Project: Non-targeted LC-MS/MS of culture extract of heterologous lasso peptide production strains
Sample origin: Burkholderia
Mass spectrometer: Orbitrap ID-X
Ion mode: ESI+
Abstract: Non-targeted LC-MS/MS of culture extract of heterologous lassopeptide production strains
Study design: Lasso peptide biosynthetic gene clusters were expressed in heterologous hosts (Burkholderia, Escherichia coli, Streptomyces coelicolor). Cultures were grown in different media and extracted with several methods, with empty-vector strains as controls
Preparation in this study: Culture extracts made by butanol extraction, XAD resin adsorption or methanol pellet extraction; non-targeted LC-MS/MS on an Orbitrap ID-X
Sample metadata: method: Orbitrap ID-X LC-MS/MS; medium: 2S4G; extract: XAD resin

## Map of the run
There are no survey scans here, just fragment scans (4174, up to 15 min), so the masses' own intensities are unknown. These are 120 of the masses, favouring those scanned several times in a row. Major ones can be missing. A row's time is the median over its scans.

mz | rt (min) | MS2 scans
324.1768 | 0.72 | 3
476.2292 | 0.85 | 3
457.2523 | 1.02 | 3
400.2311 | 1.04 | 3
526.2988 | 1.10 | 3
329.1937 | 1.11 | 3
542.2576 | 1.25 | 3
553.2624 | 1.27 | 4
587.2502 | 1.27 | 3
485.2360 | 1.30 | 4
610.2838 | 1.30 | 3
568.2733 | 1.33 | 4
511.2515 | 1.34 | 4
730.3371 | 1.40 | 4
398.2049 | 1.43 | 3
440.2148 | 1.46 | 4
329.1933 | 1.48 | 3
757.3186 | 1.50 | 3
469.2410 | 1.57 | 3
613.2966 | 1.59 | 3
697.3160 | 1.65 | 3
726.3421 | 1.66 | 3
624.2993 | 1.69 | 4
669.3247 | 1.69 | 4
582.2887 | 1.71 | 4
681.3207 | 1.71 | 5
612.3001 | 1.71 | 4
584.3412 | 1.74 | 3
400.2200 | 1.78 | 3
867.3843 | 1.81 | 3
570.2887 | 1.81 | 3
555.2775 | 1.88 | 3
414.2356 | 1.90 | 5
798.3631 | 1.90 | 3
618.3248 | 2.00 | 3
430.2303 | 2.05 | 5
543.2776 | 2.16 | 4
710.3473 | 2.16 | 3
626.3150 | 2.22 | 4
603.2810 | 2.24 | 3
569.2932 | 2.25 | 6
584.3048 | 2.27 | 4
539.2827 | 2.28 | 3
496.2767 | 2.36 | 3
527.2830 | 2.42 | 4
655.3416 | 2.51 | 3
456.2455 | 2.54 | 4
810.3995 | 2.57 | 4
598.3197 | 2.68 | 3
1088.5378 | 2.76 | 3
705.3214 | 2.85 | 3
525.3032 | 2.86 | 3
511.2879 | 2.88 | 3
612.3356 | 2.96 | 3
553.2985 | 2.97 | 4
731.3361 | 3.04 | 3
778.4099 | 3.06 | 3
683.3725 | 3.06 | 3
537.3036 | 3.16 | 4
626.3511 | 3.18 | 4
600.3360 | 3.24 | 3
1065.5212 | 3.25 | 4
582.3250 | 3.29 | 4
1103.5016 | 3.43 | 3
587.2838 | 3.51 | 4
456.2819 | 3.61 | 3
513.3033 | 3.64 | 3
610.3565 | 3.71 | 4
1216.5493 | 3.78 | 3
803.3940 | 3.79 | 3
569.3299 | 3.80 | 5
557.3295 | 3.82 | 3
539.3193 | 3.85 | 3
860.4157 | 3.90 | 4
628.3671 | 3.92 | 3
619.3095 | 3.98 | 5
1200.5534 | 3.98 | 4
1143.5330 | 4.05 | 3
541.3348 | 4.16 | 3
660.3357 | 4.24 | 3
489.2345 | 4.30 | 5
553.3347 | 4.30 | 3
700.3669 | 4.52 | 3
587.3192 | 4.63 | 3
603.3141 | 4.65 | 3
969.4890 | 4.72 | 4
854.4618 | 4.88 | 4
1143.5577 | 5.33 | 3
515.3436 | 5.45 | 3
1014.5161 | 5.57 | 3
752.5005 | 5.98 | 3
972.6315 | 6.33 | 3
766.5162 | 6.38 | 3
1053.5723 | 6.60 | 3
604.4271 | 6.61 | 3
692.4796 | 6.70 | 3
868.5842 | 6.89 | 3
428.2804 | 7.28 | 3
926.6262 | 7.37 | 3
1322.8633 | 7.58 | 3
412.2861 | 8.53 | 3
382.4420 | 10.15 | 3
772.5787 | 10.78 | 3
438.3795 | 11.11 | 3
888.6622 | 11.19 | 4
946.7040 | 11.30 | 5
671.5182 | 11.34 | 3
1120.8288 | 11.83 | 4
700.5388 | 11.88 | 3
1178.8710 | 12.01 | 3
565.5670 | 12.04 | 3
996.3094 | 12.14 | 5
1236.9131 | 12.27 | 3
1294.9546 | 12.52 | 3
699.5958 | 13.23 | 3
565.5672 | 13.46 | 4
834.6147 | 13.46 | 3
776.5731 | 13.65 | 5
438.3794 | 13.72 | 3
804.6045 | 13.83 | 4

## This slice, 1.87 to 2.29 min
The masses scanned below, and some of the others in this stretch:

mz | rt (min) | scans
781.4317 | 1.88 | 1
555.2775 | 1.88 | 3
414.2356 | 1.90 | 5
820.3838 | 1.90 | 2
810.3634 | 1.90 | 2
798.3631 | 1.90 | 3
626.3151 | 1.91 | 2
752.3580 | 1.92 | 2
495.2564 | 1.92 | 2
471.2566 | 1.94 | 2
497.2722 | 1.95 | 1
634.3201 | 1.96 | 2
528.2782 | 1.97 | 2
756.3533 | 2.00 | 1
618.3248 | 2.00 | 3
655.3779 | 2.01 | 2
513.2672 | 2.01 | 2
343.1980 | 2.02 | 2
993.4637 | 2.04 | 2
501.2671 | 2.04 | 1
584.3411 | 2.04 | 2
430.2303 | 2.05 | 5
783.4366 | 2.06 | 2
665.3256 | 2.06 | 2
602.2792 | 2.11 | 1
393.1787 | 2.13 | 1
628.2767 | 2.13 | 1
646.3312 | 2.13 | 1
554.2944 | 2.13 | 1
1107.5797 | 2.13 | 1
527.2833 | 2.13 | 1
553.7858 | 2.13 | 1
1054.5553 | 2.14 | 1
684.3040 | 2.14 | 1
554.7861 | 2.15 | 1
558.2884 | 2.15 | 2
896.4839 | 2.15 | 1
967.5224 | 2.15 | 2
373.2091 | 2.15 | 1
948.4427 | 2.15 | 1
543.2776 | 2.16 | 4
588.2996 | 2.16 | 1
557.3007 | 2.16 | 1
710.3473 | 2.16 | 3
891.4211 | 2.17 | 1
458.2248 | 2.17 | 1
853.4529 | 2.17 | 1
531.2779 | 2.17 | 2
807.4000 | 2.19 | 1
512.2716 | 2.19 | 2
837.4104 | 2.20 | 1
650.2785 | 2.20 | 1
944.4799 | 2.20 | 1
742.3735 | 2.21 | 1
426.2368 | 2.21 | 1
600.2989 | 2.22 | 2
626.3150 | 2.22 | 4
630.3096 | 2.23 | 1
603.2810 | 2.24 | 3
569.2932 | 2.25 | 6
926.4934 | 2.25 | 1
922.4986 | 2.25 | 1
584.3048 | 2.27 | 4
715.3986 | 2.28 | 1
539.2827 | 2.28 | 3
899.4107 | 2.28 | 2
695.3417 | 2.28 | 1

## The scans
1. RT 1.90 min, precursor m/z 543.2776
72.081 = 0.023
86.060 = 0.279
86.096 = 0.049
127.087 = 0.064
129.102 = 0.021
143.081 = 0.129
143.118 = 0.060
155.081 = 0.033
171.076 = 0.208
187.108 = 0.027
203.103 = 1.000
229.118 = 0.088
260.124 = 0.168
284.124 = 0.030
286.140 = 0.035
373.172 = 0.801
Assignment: Ion C23H39N6O9+, likely [M+H]+ of C23H38N6O9; structure open.
Peaks:
86.060 = C4H8NO+
86.096 = C5H12N+
143.081 = C6H11N2O2+
143.118 = C7H15N2O+
171.076 = C7H11N2O3+
203.103 = C8H15N2O4+
229.118 = C10H17N2O4+
260.124 = C10H18N3O5+
373.172 = C15H25N4O7+

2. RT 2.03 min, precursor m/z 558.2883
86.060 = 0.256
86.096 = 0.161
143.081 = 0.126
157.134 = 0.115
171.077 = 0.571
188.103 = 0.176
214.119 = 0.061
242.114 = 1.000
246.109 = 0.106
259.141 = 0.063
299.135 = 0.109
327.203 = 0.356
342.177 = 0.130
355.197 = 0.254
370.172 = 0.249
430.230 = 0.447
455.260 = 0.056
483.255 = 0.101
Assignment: Ion C23H40N7O9+, likely [M+H]+ of C23H39N7O9; structure open.
Peaks:
86.060 = C4H8NO+
86.096 = C5H12N+
143.081 = C6H11N2O2+
157.134 = C8H17N2O+
171.077 = C7H11N2O3+
188.103 = C7H14N3O3+
214.119 = C9H16N3O3+
242.114 = C10H16N3O4+
246.109 = C9H16N3O5+
259.141 = C10H19N4O4+
370.172 = C15H24N5O6+
430.230 = C18H32N5O7+
455.260 = C20H35N6O6+
483.255 = C21H35N6O7+ (C2H5NO2 lost)

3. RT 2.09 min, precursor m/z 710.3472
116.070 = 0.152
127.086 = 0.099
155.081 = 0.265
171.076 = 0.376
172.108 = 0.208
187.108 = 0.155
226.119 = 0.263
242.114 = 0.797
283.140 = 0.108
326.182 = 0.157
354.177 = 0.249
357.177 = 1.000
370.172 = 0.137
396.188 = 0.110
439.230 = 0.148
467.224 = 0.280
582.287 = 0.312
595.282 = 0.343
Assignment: Small ions: 172.108 C7H14N3O2+, 171.076 C7H11N2O3+, 116.070 C5H10NO2+.

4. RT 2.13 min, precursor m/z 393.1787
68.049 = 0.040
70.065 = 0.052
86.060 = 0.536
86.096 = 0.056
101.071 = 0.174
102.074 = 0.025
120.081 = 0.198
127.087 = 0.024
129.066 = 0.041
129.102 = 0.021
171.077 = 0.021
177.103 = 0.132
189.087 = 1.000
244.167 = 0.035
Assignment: Ion C18H25N4O6+, likely [M+H]+ of C18H24N4O6; structure open.
Candidates for C18H24N4O6 [M+H]+, with the chance of each:
19% NC(Cc1ccccc1)C(=O)NCC(=O)N1CC(O)CC1C(=O)NCC(=O)O (in silico)
3% NCC(=O)NC(Cc1ccccc1)C(=O)N1CC(O)CC1C(=O)NCC(=O)O (in silico)
78% other
Peaks:
68.049 = C4H6N+
70.065 = C4H8N+
86.060 = C4H8NO+
86.096 = C5H12N+
101.071 = C4H9N2O+
120.081 = C8H10N+
129.066 = C5H9N2O2+
177.103 = C10H13N2O+
189.087 = C7H13N2O4+

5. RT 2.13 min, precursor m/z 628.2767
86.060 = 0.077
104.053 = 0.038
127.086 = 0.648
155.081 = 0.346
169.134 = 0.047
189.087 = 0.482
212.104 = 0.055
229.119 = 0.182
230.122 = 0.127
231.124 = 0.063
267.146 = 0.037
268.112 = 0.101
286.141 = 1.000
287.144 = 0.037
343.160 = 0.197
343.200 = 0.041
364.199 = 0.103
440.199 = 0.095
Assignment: Small ions: 86.060 C4H8NO+.

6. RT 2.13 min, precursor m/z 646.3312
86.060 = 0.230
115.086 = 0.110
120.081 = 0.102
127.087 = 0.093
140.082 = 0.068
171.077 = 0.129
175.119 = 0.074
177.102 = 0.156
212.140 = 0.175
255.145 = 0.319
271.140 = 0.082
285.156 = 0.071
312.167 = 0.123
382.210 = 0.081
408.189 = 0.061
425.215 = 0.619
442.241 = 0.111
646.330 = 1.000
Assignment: Ion formula probably C29H44N9O8+.
Peaks:
86.060 = C4H8NO+
115.086 = C5H11N2O+
120.081 = C8H10N+
140.082 = C6H10N3O+
171.077 = C7H11N2O3+
175.119 = C6H15N4O2+
177.102 = C10H13N2O+
212.140 = C10H18N3O2+
255.145 = C11H19N4O3+
271.140 = C11H19N4O4+
425.215 = C18H29N6O6+
442.241 = C18H32N7O6+
646.330 = C29H44N9O8+ precursor

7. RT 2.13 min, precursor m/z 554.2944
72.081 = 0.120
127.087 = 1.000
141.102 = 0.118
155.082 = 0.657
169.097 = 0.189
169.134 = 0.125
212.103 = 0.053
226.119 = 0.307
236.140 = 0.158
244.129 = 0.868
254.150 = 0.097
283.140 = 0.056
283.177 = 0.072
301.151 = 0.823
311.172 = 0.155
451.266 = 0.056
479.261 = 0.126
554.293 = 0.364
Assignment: Ion C24H40N7O8+, likely [M+H]+ of C24H39N7O8; structure open.
Candidates for C24H39N7O8 [M+H]+, with the chance of each:
13% CC(NC(=O)C1CCCN1C(=O)CNC(=O)C(NC(=O)C1CCCN1C(=O)CN)C(C)C)C(=O)NCC(=O)O (in silico)
87% other
Peaks:
72.081 = C4H10N+
141.102 = C7H13N2O+
169.097 = C8H13N2O2+
169.134 = C9H17N2O+
212.103 = C9H14N3O3+
226.119 = C10H16N3O3+
236.140 = C12H18N3O2+
244.129 = C10H18N3O4+
254.150 = C12H20N3O3+
283.140 = C12H19N4O4+
283.177 = C13H23N4O3+
301.151 = C12H21N4O5+
311.172 = C14H23N4O4+
451.266 = C21H35N6O5+
479.261 = C22H35N6O6+ (C2H5NO2 lost)
554.293 = C24H40N7O8+ precursor

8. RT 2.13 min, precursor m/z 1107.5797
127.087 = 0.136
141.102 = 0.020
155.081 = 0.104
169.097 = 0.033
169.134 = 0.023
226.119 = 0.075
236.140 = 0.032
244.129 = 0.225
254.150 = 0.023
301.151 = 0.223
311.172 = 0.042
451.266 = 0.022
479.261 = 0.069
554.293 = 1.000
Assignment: Elutes with scan 7, and together they fit one molecule, C24H39N7O8, as [M+H]+ there and [2M+H]+ here. The ion is then C48H79N14O16+.

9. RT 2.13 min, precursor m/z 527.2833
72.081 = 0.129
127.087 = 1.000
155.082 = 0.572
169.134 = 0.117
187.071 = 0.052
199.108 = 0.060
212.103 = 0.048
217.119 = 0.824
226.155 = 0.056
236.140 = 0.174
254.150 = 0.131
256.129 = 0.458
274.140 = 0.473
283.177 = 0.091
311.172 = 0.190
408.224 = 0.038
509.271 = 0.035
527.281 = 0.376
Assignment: Ion C23H39N6O8+, likely [M+H]+ of C23H38N6O8; structure open. Likely class: Polypeptides.
Candidates for C23H38N6O8 [M+H]+, with the chance of each:
11% CC(C)C(NC(=O)C1CCCN1C(=O)CN)C(=O)NCC(=O)N1CCCC1C(=O)NC(C(=O)O)C(C)O (in silico)
89% other
Peaks:
72.081 = C4H10N+
169.134 = C9H17N2O+
187.071 = C7H11N2O4+
199.108 = C9H15N2O3+
212.103 = C9H14N3O3+
217.119 = C9H17N2O4+
226.155 = C11H20N3O2+
236.140 = C12H18N3O2+
254.150 = C12H20N3O3+
256.129 = C11H18N3O4+
274.140 = C11H20N3O5+
283.177 = C13H23N4O3+
311.172 = C14H23N4O4+
527.281 = C23H39N6O8+ precursor

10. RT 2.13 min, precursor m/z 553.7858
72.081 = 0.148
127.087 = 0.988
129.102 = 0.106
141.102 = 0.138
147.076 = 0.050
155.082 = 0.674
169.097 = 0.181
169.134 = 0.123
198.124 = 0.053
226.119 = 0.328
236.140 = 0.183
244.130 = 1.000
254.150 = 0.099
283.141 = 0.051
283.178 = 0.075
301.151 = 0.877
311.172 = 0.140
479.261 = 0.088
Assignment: Small ions: 169.134 C9H17N2O+, 169.097 C8H13N2O2+, 147.076 C5H11N2O3+, 141.102 C7H13N2O+, 129.102 C6H13N2O+, 72.081 C4H10N+.

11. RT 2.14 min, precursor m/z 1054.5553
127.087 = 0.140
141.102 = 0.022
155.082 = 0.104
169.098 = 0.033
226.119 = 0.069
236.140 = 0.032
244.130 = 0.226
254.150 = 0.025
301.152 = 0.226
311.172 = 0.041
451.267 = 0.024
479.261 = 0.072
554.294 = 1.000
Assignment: Unassigned.

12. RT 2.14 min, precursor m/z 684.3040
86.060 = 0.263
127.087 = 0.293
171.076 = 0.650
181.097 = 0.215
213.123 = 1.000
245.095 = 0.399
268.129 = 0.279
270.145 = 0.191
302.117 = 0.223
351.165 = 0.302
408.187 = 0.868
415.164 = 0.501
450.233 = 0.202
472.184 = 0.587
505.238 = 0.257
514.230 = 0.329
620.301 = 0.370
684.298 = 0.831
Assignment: Small ions: 171.076 C7H11N2O3+, 86.060 C4H8NO+.

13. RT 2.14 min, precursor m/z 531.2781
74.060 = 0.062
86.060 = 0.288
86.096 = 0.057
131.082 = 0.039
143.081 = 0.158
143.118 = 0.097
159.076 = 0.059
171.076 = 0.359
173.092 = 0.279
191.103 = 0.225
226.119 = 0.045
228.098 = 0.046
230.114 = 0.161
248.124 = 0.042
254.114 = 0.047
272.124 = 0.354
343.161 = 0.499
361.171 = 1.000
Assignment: Ion C22H39N6O9+, likely [M+H]+ of C22H38N6O9; structure open.
Peaks:
74.060 = C3H8NO+
86.060 = C4H8NO+
86.096 = C5H12N+
143.081 = C6H11N2O2+
143.118 = C7H15N2O+
159.076 = C6H11N2O3+
171.076 = C7H11N2O3+
173.092 = C7H13N2O3+
191.103 = C7H15N2O4+
226.119 = C10H16N3O3+
228.098 = C9H14N3O4+
230.114 = C9H16N3O4+
248.124 = C9H18N3O5+
254.114 = C11H16N3O4+
272.124 = C11H18N3O5+
343.161 = C14H23N4O6+
361.171 = C14H25N4O7+

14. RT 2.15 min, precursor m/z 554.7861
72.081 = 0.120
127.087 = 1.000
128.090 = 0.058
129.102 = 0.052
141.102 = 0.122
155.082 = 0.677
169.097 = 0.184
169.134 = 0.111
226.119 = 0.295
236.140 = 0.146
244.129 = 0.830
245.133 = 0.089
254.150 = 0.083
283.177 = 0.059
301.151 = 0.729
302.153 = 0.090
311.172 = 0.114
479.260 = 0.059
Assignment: Small ions: 169.134 C9H17N2O+, 169.097 C8H13N2O2+, 141.102 C7H13N2O+, 129.102 C6H13N2O+, 72.081 C4H10N+.

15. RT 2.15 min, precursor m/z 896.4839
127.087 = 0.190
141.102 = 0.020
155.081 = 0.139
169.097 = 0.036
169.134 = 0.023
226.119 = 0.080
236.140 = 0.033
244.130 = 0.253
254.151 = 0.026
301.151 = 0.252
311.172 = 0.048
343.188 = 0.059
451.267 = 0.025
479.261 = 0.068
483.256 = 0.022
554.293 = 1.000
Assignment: Not annotated.

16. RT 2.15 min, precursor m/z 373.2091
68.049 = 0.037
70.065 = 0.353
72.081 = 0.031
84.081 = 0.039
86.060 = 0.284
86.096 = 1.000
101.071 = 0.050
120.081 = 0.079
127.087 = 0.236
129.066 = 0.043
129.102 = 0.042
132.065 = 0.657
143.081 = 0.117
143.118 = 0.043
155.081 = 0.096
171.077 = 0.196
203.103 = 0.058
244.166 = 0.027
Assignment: Ion C16H29N4O6+, likely [M+H]+ of C16H28N4O6; structure open.
Peaks:
70.065 = C4H8N+
86.060 = C4H8NO+
86.096 = C5H12N+
101.071 = C4H9N2O+
120.081 = C8H10N+
129.066 = C5H9N2O2+
129.102 = C6H13N2O+
132.065 = C5H10NO3+
143.081 = C6H11N2O2+
143.118 = C7H15N2O+
171.077 = C7H11N2O3+
203.103 = C8H15N2O4+

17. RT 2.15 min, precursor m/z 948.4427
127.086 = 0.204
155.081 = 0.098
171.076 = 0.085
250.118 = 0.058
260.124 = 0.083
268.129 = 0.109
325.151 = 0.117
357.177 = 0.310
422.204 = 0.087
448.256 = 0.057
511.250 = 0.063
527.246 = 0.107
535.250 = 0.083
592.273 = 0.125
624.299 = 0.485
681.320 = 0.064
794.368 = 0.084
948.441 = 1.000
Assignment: Small ions: 171.076 C7H11N2O3+.

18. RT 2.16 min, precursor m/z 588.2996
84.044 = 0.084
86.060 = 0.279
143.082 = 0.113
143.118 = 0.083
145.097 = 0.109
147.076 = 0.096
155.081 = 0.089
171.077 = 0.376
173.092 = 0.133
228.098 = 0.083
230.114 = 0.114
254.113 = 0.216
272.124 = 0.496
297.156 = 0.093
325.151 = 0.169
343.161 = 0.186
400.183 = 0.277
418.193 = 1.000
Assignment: Ion C24H42N7O10+, likely [M+H]+ of C24H41N7O10; structure open.
Peaks:
84.044 = C4H6NO+
86.060 = C4H8NO+
143.082 = C6H11N2O2+
143.118 = C7H15N2O+
145.097 = C6H13N2O2+
147.076 = C5H11N2O3+
171.077 = C7H11N2O3+
173.092 = C7H13N2O3+
228.098 = C9H14N3O4+
230.114 = C9H16N3O4+
254.113 = C11H16N3O4+
272.124 = C11H18N3O5+
297.156 = C13H21N4O4+
400.183 = C16H26N5O7+
418.193 = C16H28N5O8+

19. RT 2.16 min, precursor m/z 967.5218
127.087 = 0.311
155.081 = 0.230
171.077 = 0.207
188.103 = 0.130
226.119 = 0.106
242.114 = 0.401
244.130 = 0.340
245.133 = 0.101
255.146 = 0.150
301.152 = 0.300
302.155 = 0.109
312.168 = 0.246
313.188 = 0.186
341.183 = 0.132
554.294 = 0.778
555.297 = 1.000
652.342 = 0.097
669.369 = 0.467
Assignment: Small ions: 171.077 C7H11N2O3+.

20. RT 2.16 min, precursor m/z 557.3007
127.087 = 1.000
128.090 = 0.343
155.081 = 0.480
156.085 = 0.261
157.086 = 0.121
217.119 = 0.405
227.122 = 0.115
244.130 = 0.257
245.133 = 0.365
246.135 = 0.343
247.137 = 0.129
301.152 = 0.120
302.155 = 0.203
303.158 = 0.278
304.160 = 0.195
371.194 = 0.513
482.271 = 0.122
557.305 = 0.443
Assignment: Unknown.

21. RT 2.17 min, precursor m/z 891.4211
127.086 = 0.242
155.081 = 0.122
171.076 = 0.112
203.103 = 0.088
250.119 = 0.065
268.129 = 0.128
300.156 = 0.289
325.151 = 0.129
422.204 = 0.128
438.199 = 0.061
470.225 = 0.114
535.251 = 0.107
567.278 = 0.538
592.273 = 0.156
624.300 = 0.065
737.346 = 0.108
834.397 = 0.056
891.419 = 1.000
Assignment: Small ions: 171.076 C7H11N2O3+.

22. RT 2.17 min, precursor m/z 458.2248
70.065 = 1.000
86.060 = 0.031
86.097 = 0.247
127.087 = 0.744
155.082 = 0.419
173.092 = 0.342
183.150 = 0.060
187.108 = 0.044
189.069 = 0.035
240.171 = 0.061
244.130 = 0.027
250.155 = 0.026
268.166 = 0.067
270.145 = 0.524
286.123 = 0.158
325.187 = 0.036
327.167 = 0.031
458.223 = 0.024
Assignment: Ion C19H32N5O8+, likely [M+H]+ of C19H31N5O8; structure open. This scan alone may not settle the call.
Candidates for C19H31N5O8 [M+H]+, with the chance of each:
16% CC(C)C(NC(=O)CNC(=O)C(CCC(=O)O)NC(=O)C1CCCN1C(=O)CN)C(=O)O (in silico)
84% other
Peaks:
70.065 = C4H8N+
86.097 = C5H12N+
173.092 = C7H13N2O3+
183.150 = C10H19N2O+
187.108 = C8H15N2O3+
240.171 = C12H22N3O2+
268.166 = C13H22N3O3+
270.145 = C12H20N3O4+
458.223 = C19H32N5O8+ precursor

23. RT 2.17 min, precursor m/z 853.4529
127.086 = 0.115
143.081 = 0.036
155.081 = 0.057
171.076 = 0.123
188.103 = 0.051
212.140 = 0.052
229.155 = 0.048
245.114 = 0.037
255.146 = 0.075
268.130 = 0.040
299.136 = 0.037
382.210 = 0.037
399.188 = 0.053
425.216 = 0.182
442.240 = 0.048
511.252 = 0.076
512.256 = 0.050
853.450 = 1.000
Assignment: Small ions: 171.076 C7H11N2O3+, 143.081 C6H11N2O2+.

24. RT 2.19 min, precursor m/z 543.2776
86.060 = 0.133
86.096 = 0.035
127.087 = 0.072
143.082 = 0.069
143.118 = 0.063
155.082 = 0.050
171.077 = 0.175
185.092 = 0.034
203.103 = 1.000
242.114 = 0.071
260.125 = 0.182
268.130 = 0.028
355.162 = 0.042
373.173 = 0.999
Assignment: Ion C23H39N6O9+, likely [M+H]+ of C23H38N6O9; structure open.
Peaks:
86.060 = C4H8NO+
143.082 = C6H11N2O2+
143.118 = C7H15N2O+
171.077 = C7H11N2O3+
203.103 = C8H15N2O4+
242.114 = C10H16N3O4+
260.125 = C10H18N3O5+
355.162 = C15H23N4O6+
373.173 = C15H25N4O7+

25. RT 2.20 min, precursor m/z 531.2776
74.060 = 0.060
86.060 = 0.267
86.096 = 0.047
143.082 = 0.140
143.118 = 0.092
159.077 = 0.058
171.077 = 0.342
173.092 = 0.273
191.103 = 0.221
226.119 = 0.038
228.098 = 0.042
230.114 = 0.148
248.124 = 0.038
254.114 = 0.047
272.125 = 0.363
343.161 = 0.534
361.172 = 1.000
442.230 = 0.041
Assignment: Ion C22H39N6O9+, likely [M+H]+ of C22H38N6O9; structure open.
Peaks:
74.060 = C3H8NO+
86.060 = C4H8NO+
86.096 = C5H12N+
143.082 = C6H11N2O2+
143.118 = C7H15N2O+
159.077 = C6H11N2O3+
171.077 = C7H11N2O3+
173.092 = C7H13N2O3+
191.103 = C7H15N2O4+
228.098 = C9H14N3O4+
230.114 = C9H16N3O4+
254.114 = C11H16N3O4+
272.125 = C11H18N3O5+
343.161 = C14H23N4O6+
361.172 = C14H25N4O7+
442.230 = C19H32N5O7+ (C3H7NO2 lost)

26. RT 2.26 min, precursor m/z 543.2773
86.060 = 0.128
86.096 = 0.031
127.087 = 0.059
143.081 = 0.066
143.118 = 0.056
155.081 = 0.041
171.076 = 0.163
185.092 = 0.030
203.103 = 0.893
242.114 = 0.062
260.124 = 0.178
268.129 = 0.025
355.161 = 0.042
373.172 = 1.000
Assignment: Ion C23H39N6O9+, likely [M+H]+ of C23H38N6O9; structure open.
Peaks:
86.060 = C4H8NO+
143.081 = C6H11N2O2+
143.118 = C7H15N2O+
171.076 = C7H11N2O3+
203.103 = C8H15N2O4+
242.114 = C10H16N3O4+
260.124 = C10H18N3O5+
355.161 = C15H23N4O6+
373.172 = C15H25N4O7+

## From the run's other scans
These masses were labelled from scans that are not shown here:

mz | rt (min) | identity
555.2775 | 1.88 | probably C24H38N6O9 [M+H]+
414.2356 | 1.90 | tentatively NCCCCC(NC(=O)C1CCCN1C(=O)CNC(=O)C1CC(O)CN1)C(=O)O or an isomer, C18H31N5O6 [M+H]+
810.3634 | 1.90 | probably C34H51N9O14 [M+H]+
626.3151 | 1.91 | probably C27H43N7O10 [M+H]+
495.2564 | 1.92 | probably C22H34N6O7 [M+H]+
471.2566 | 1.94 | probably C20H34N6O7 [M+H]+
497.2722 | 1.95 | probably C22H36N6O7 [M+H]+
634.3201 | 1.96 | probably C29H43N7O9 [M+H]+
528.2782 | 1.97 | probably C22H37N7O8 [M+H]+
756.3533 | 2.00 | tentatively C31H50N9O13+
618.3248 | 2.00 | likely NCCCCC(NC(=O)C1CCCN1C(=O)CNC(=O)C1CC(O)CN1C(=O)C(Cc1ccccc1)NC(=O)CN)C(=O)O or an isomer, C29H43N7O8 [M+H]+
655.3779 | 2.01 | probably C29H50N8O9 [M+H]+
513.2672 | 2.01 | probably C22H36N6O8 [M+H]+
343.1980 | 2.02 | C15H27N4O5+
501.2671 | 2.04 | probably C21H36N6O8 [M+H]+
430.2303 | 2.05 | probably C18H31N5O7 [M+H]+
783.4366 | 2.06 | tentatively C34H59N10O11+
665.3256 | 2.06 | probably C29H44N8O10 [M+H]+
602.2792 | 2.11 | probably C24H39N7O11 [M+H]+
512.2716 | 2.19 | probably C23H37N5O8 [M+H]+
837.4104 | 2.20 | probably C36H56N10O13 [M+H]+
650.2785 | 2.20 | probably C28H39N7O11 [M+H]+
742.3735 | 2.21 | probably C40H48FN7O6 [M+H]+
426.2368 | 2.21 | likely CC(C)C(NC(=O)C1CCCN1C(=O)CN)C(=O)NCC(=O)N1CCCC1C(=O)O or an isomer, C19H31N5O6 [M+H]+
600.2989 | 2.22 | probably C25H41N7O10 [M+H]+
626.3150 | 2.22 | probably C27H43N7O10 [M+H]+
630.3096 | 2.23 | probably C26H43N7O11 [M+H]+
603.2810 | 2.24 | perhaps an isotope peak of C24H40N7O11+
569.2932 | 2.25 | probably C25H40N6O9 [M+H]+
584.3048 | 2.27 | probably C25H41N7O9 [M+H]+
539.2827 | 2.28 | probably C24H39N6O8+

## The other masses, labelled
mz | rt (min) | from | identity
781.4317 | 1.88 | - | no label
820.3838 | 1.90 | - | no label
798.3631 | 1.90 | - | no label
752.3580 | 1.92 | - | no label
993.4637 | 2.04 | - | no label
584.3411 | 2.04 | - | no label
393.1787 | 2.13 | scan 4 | probably C18H24N4O6 [M+H]+
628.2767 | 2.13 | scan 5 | no label
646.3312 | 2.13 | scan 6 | tentatively C29H44N9O8+
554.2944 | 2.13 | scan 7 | probably C24H39N7O8 [M+H]+
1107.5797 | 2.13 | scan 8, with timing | probably [2M+H]+ of the molecule that gives 554.2944 (C24H39N7O8)
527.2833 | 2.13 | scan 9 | probably C23H38N6O8 [M+H]+
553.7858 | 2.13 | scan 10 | no label
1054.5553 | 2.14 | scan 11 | no label
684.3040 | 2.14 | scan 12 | no label
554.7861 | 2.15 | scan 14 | no label
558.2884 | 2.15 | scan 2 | probably C23H39N7O9 [M+H]+
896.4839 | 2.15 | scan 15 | no label
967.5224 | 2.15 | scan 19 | no label
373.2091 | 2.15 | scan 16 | probably C16H28N4O6 [M+H]+
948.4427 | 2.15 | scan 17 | no label
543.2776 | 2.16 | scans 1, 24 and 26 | probably C23H38N6O9 [M+H]+
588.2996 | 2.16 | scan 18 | probably C24H41N7O10 [M+H]+
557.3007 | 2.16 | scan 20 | no label
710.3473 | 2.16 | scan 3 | no label
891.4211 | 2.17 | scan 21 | no label
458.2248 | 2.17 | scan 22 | probably C19H31N5O8 [M+H]+
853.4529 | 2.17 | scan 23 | no label
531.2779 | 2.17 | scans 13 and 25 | probably C22H38N6O9 [M+H]+
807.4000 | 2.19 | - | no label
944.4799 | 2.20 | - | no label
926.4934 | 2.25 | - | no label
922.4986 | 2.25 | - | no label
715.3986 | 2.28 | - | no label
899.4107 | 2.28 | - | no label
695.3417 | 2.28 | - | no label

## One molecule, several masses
- At 2.13 min, 2 masses probably come from one molecule, C24H39N7O8: 554.2944 [M+H]+ and 1107.5797 [2M+H]+.